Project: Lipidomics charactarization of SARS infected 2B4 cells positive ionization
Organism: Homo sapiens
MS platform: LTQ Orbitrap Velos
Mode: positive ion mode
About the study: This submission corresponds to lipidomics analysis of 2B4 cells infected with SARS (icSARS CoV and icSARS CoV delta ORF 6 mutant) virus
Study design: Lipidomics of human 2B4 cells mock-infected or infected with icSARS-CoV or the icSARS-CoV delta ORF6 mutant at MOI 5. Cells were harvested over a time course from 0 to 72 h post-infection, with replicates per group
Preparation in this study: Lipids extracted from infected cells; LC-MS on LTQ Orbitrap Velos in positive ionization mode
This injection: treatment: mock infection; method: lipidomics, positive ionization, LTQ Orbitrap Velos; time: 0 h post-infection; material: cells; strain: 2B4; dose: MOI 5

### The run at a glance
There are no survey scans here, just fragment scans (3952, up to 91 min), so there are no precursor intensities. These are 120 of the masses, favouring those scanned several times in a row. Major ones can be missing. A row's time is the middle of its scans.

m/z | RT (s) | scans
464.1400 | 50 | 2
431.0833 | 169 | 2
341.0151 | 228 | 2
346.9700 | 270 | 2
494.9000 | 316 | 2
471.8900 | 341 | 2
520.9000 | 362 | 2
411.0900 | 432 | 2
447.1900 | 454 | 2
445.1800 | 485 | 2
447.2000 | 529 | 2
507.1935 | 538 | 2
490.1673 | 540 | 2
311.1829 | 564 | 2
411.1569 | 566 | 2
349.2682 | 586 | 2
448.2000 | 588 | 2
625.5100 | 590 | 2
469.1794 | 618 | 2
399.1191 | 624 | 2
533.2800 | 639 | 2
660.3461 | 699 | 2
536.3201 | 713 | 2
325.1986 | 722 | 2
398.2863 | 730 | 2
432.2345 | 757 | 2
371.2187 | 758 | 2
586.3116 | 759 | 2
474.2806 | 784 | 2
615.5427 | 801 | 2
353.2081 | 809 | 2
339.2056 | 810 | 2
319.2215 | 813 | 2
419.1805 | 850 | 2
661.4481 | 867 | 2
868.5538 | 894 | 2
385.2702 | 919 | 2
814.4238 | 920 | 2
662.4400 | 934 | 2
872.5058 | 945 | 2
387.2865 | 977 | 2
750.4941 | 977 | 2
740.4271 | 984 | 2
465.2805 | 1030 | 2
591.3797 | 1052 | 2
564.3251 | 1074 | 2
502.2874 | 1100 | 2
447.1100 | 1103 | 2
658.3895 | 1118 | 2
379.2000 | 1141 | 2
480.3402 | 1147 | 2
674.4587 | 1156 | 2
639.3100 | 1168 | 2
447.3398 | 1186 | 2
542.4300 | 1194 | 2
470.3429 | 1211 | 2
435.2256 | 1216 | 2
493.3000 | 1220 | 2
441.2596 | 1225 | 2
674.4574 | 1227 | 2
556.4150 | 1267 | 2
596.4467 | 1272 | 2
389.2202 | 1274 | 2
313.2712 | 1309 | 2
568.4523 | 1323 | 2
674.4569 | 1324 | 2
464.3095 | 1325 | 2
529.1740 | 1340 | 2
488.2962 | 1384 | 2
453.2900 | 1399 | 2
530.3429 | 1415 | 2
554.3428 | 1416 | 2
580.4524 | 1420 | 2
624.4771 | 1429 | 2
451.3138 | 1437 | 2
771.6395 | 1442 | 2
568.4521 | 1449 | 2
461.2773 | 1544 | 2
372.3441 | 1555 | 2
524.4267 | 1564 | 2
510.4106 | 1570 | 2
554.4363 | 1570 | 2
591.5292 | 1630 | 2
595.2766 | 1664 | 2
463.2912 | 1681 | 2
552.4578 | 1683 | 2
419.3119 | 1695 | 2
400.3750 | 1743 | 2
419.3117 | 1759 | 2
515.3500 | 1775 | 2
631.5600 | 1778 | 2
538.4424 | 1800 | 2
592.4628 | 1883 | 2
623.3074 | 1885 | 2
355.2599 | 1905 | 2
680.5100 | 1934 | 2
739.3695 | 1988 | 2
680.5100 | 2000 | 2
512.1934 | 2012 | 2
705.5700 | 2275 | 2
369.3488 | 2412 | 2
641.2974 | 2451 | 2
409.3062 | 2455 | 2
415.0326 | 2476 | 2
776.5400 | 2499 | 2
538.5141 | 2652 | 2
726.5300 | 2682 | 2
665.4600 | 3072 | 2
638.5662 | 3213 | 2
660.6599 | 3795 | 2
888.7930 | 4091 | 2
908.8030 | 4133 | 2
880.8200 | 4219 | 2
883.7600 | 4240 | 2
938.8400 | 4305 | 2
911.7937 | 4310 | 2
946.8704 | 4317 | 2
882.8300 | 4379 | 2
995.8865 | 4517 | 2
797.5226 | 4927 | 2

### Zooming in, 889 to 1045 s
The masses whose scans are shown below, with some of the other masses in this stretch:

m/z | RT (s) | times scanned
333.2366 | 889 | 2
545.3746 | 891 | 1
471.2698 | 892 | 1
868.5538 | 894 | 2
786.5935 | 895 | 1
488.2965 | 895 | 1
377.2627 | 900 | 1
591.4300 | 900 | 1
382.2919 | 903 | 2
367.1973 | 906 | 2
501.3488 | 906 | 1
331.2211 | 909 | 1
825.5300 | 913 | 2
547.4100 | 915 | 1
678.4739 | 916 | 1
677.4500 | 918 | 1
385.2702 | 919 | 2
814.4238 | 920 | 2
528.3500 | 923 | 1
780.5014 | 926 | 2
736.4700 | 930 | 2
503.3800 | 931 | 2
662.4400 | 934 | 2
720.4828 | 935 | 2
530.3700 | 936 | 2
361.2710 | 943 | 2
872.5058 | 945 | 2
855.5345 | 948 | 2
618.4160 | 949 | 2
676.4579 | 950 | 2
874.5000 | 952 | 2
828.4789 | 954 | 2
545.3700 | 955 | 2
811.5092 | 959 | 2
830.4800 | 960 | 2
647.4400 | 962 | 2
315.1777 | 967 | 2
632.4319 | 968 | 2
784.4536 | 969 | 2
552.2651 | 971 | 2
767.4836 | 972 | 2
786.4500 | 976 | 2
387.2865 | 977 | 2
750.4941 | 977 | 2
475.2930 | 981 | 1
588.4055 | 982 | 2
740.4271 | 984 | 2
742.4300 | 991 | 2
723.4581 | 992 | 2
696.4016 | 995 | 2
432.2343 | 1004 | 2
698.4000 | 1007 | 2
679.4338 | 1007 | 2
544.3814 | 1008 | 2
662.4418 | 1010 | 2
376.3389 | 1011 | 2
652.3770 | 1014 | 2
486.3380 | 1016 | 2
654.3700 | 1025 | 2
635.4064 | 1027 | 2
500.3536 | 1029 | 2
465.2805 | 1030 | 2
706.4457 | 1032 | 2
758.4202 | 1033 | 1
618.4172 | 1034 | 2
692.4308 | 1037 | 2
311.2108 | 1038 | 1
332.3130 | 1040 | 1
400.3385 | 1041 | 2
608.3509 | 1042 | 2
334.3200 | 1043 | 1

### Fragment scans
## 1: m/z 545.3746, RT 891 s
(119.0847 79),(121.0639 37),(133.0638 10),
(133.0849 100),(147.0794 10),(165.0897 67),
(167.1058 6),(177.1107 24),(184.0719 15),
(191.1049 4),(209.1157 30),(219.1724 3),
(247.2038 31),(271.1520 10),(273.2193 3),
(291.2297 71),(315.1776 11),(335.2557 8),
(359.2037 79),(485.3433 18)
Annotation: Assigned product ions: 359.2037 C18H31O7+, 291.2297 C19H31O2+, 247.2038 C17H27O+, 165.0897 C10H13O2+, 121.0639 C8H9O+, 119.0847 C9H11+. Ion C28H53N2O8+, likely [M+NH4]+ of C28H49NO8; structure open. Confidence 0.90.
Possible structures for C28H49NO8 [M+NH4]+ (probability):
CCCCCCCCCc1ccc(OCCOCCOCCOCCOCCOCCOC(N)=O)cc1 (in silico): 0.16
not listed: 0.84

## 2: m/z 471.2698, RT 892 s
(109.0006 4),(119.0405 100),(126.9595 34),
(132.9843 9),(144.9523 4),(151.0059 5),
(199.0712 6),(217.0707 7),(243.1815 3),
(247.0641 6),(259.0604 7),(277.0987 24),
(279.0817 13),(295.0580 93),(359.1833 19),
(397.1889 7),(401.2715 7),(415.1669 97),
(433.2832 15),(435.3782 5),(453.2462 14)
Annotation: Best ion formula, uncertain: C28H39O6+. A better scan would help confirm this. Some main peaks are unassigned, so the spectrum may be mixed.

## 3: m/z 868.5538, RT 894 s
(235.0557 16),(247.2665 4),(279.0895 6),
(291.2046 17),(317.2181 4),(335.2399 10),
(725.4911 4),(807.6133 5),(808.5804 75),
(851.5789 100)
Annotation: Ion formula C43H82NO16+; adduct and structure open. A better scan would help confirm this.

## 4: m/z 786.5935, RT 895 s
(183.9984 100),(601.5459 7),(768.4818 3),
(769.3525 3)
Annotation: Best ion formula, uncertain: C44H85NO8P+. A better scan would help confirm this. Confidence 0.72.

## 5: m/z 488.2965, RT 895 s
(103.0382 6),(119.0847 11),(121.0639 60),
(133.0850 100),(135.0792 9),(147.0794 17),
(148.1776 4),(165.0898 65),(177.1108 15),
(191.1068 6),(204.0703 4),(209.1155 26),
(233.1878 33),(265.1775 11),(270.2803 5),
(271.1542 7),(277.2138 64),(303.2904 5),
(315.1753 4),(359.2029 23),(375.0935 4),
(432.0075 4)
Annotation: Best ion formula, uncertain: C28H42NO6+. Another ion of the same compound would help confirm this. Confidence 0.67.

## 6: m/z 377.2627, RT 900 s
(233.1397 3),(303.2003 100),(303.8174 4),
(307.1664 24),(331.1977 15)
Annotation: Best ion formula, uncertain: C21H38NaO4+. A better scan would help confirm this. Some main peaks are unassigned, so the spectrum may be mixed.

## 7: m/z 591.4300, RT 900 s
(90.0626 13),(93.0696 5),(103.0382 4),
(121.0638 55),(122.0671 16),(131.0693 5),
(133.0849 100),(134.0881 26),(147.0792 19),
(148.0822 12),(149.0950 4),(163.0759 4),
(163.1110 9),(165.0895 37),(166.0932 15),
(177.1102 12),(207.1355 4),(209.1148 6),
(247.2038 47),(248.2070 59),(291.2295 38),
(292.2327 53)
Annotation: Ranked ion formulas (unconfirmed): C34H59N2O6+ 0.10. Fragments with one fitting formula: 163.1110 C11H15O+.

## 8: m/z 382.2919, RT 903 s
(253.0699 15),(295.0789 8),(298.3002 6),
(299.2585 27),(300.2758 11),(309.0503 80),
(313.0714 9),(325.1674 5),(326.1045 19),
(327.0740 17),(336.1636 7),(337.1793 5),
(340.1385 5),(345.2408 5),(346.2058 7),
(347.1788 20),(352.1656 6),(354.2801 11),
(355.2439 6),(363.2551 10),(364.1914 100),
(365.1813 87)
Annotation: Best ion formula, uncertain: C22H40NO4+. A better scan would help confirm this. Some main peaks are unassigned, so the spectrum may be mixed.

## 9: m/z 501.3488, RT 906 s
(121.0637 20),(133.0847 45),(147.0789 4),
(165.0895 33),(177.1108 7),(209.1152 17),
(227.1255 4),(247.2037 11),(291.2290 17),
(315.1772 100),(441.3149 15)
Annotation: Ranked ion formulas (unconfirmed): C26H49N2O7+ 0.37.

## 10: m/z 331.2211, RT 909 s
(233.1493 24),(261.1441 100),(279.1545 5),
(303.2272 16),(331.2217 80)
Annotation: Ranked ion formulas (unconfirmed): C19H32NaO3+ 0.41. Losses from the precursor: CO to 303.2272.

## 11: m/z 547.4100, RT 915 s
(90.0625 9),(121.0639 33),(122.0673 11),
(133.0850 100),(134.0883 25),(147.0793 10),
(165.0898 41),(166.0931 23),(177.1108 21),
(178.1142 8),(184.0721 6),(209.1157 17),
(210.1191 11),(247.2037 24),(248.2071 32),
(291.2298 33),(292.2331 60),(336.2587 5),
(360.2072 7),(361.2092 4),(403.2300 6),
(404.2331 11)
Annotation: Fragments with one fitting formula: 133.0850 C6H13O3+, 121.0639 C8H9O+. Commonly read as 133.0850 (polyethylene glycol unit), though other structures fit.

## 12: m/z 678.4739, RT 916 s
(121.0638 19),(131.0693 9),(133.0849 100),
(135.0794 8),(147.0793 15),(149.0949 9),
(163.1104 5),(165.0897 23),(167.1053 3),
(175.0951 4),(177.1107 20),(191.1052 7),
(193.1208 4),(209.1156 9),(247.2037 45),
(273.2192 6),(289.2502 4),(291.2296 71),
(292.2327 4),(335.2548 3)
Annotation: Fragments: 291.2296 C19H31O2+, 247.2037 C17H27O+, 177.1107 C8H17O4+, 165.0897 C10H13O2+, 133.0849 C6H13O3+, 121.0638 C8H9O+. Tentatively CCCCCCCCCc1ccc(OCCOCCOCCOCCOCCOCCOCCOCCOCCOCCO)cc1 or a related isomer (C35H64O11, [M+NH4]+). Confidence 0.53.
Possible structures for C35H64O11 [M+NH4]+ (probability):
CCCCCCCCCc1ccc(OCCOCCOCCOCCOCCOCCOCCOCCOCCOCCO)cc1: 0.34
CC(C)CC(C)CC(C)c1ccc(OCCOCCOCCOCCOCCOCCOCCOCCOCCOCCO)cc1: 0.06
CCC(C)CCC(CC)c1ccc(OCCOCCOCCOCCOCCOCCOCCOCCOCCOCCO)cc1: 0.06
CCCCCCC(C)(C)c1ccc(OCCOCCOCCOCCOCCOCCOCCOCCOCCOCCO)cc1: 0.04
CC(C)CCCCCCc1ccc(OCCOCCOCCOCCOCCOCCOCCOCCOCCOCCO)cc1: 0.03
not listed: 0.47

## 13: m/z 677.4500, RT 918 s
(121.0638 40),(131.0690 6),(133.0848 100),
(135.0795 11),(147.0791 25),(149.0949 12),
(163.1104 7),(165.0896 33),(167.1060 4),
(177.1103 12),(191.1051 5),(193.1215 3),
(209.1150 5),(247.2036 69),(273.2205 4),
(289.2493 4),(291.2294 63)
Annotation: Ranked ion formulas (unconfirmed): C46H61O4+ 0.29. Fragments with one fitting formula: 135.0795 C9H11O+.

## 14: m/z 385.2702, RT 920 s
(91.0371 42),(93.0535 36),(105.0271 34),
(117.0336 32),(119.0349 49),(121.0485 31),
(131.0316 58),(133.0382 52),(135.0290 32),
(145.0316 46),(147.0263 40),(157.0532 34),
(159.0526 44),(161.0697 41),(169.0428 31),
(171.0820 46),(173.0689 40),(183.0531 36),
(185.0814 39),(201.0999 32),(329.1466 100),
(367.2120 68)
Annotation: Best ion formula, uncertain: C25H37O3+. A better scan would help confirm this. Some main peaks are unassigned, so the spectrum may be mixed.

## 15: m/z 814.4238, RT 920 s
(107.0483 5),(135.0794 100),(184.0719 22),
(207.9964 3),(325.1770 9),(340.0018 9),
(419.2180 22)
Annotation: Peaks explained: 419.2180 C27H31O4+, 135.0794 C9H11O+. Likely CC(C)(c1ccc(O)cc1)c1ccc(OCC(O)COc2ccc(C(C)(C)c3ccc(OCC(O)COc4ccc(C(C)(C)c5ccc(O)cc5)cc4)cc3)cc2)cc1 (C51H56O8, [M+NH4]+). Confidence 0.72.
Possible structures for C51H56O8 [M+NH4]+ (probability):
CC(C)(c1ccc(O)cc1)c1ccc(OCC(O)COc2ccc(C(C)(C)c3ccc(OCC(O)COc4ccc(C(C)(C)c5ccc(O)cc5)cc4)cc3)cc2)cc1: 0.72
not listed: 0.28

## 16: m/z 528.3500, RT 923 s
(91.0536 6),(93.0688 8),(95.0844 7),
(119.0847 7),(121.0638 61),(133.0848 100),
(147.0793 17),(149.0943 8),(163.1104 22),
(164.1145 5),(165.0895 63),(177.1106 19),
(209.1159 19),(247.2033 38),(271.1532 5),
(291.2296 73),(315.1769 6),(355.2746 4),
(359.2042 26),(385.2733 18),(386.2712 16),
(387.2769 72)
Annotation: Ranked ion formulas (unconfirmed): C29H54NO3S2+ 0.48. Fragments with one fitting formula: 119.0847 C9H11+, 95.0844 C7H11+, 93.0688 C7H9+, 91.0536 C7H7+.

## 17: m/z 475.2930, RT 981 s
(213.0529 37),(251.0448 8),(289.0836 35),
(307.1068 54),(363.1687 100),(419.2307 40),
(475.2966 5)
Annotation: Peaks explained: 363.1687 C20H28O4P+, 307.1068 C16H20O4P+. Ion C28H44O4P+, likely [M+H]+ of C28H43O4P; structure open. Confidence 0.92.
Possible structures for C28H43O4P [M+H]+ (probability):
bis(2,4-ditert-butylphenyl) hydrogen phosphate, CC(C)(C)c1ccc(OP(=O)(O)Oc2ccc(C(C)(C)C)cc2C(C)(C)C)c(C(C)(C)C)c1: 0.45
bis(3,5-ditert-butylphenyl) hydrogen phosphate, CC(C)(C)c1cc(OP(=O)(O)Oc2cc(C(C)(C)C)cc(C(C)(C)C)c2)cc(C(C)(C)C)c1: 0.07
bis(2,6-ditert-butylphenyl) hydrogen phosphate, CC(C)(C)c1cccc(C(C)(C)C)c1OP(=O)(O)Oc1c(C(C)(C)C)cccc1C(C)(C)C: 0.06
bis(3,5-ditert-butyl-4-hydroxyphenyl)phosphinic acid, CC(C)(C)c1cc(P(=O)(O)c2cc(C(C)(C)C)c(O)c(C(C)(C)C)c2)cc(C(C)(C)C)c1O: 0.04
not listed: 0.38

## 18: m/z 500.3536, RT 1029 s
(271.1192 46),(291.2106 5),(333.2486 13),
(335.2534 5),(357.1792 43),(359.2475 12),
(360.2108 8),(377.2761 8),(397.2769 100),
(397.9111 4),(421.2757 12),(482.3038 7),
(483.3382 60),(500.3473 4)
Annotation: Ion formula C27H50NO7+; adduct and structure open. A better scan would help confirm this.

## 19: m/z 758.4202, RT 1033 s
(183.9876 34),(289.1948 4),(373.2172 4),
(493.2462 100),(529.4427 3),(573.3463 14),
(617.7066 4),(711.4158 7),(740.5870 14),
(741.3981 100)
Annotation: Best ion formula, uncertain: C46H56N5O5+. Confidence 0.56.

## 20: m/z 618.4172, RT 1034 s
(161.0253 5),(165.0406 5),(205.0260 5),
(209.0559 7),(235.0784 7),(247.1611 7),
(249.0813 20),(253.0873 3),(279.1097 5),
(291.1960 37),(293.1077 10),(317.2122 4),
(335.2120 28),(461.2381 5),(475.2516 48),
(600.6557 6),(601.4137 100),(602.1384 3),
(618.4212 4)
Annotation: Best ion formula, uncertain: C32H60NO10+. A better scan would help confirm this. Confidence 0.90.

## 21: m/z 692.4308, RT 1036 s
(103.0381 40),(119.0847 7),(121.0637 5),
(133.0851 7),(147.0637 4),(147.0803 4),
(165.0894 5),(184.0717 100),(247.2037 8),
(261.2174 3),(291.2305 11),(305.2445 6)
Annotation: Fragments with one fitting formula: 133.0851 C6H13O3+, 119.0847 C9H11+, 103.0381 C4H7O3+.

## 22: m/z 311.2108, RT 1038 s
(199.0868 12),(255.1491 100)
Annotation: Ion C18H32O2P+, likely [M+H]+ of C18H31O2P; structure open. Confidence 0.79.
Possible structures for C18H31O2P [M+H]+ (probability):
CC(C)(C)c1cc(C(C)(C)C)c(OPO)c(C(C)(C)C)c1 (in silico): 0.15
not listed: 0.85

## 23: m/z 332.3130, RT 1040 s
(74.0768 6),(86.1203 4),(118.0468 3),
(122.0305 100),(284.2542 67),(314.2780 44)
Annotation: Best ion formula, uncertain: C19H42NO3+. A better scan would help confirm this.

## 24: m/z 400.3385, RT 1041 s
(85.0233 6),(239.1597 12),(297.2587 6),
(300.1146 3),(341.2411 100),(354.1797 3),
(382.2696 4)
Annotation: Ion formula C23H46NO4+; adduct and structure open. A better scan would help confirm this. Some main peaks are unassigned, so the spectrum may be mixed.

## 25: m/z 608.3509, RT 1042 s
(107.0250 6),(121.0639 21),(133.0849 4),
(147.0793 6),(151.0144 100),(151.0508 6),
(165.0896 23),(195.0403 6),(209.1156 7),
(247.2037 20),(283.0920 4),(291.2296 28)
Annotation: Ranked ion formulas (unconfirmed): C29H55NO10P+ 0.61. If right, neutral C29H54NO10P, [M+H]+. Under C29H55NO10P+: peaks explained: 291.2296 C19H31O2+, 165.0896 C10H13O2+, 151.0144 C4H8O4P+, 121.0639 C8H9O+.

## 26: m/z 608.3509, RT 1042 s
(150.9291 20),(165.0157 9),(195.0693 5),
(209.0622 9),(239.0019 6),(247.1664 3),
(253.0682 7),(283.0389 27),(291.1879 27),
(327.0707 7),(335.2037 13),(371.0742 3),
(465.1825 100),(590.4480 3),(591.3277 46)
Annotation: No annotation.

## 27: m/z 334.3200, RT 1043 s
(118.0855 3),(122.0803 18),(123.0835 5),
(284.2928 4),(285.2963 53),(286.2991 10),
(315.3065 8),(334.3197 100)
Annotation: Fragments with one fitting formula: 122.0803 C4H12NO3+, 118.0855 C5H12NO2+.

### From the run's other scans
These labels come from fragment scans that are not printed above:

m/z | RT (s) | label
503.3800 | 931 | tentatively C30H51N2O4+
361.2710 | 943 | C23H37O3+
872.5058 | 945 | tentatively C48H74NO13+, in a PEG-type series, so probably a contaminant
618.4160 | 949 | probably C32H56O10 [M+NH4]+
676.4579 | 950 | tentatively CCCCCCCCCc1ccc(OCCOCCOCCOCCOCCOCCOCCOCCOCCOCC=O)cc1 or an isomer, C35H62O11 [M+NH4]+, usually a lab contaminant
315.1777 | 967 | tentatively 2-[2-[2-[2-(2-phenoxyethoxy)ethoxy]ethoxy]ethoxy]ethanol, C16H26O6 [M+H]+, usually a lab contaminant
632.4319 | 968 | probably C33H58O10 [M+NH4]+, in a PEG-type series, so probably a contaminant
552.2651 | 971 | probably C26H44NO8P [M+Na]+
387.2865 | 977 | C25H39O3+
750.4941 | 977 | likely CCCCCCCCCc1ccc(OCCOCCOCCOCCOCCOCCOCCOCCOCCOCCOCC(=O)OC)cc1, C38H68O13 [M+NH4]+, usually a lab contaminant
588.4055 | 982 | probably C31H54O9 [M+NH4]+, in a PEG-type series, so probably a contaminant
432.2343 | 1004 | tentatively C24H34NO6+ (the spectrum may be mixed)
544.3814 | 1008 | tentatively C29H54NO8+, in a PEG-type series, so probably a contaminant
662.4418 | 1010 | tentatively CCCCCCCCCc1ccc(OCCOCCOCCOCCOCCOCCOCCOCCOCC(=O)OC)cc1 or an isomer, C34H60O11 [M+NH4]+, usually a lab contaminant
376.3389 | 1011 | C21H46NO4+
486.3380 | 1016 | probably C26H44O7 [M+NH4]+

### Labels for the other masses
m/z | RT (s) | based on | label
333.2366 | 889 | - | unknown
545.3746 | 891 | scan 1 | probably C28H49NO8 [M+NH4]+
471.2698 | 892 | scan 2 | tentatively C28H39O6+ (the spectrum may be mixed)
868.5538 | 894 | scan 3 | probably C43H82NO16+
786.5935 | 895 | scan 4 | tentatively C44H85NO8P+
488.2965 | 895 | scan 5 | tentatively C28H42NO6+
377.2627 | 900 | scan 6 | tentatively C21H38NaO4+ (the spectrum may be mixed)
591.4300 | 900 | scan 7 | unknown
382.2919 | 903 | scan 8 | tentatively C22H40NO4+ (the spectrum may be mixed)
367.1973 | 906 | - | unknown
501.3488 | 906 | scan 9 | unknown
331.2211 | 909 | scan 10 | unknown
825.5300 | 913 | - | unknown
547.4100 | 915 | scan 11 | unknown
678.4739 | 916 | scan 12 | tentatively CCCCCCCCCc1ccc(OCCOCCOCCOCCOCCOCCOCCOCCOCCOCCO)cc1 or an isomer, C35H64O11 [M+NH4]+, usually a lab contaminant
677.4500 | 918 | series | probably an ethoxylated polymer, one of a series 44.026 Da apart in neutral mass
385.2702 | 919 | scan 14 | tentatively C25H37O3+ (the spectrum may be mixed)
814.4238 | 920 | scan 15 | likely CC(C)(c1ccc(O)cc1)c1ccc(OCC(O)COc2ccc(C(C)(C)c3ccc(OCC(O)COc4ccc(C(C)(C)c5ccc(O)cc5)cc4)cc3)cc2)cc1, C51H56O8 [M+NH4]+, usually a lab contaminant
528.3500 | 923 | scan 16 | unknown
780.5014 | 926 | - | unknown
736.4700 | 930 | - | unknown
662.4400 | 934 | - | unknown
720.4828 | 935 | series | probably an ethoxylated polymer, one of a series 44.026 Da apart in neutral mass
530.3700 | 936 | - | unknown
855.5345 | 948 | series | probably an ethoxylated polymer, one of a series 44.026 Da apart in neutral mass
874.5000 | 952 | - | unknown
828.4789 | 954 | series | probably an ethoxylated polymer, one of a series 44.026 Da apart in neutral mass
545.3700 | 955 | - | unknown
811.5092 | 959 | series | probably an ethoxylated polymer, one of a series 44.026 Da apart in neutral mass
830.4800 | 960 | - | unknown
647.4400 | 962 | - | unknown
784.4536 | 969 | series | probably an ethoxylated polymer, one of a series 44.026 Da apart in neutral mass
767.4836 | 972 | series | probably an ethoxylated polymer, one of a series 44.026 Da apart in neutral mass
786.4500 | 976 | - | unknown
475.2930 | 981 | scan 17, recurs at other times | probably C28H43O4P [M+H]+ (perhaps background, or a peak's tail)
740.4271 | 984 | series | probably an ethoxylated polymer, one of a series 44.026 Da apart in neutral mass
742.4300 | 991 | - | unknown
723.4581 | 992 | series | probably an ethoxylated polymer, one of a series 44.026 Da apart in neutral mass
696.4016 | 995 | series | probably an ethoxylated polymer, one of a series 44.026 Da apart in neutral mass
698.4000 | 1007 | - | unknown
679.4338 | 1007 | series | probably an ethoxylated polymer, one of a series 44.026 Da apart in neutral mass
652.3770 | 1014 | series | probably an ethoxylated polymer, one of a series 44.026 Da apart in neutral mass
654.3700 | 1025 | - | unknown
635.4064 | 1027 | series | probably an ethoxylated polymer, one of a series 44.026 Da apart in neutral mass
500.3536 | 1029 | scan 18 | probably C27H50NO7+, in a PEG-type series, so probably a contaminant
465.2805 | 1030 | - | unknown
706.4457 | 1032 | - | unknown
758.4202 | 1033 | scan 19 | tentatively C46H56N5O5+
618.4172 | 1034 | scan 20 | tentatively C32H60NO10+
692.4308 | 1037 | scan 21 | unknown
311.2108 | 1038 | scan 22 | probably C18H31O2P [M+H]+
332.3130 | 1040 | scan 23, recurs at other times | tentatively C19H42NO3+ (perhaps background, or a peak's tail)
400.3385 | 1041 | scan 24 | probably C23H46NO4+ (the spectrum may be mixed)
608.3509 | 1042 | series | probably an ethoxylated polymer, one of a series 44.026 Da apart in neutral mass
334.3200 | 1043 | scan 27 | unknown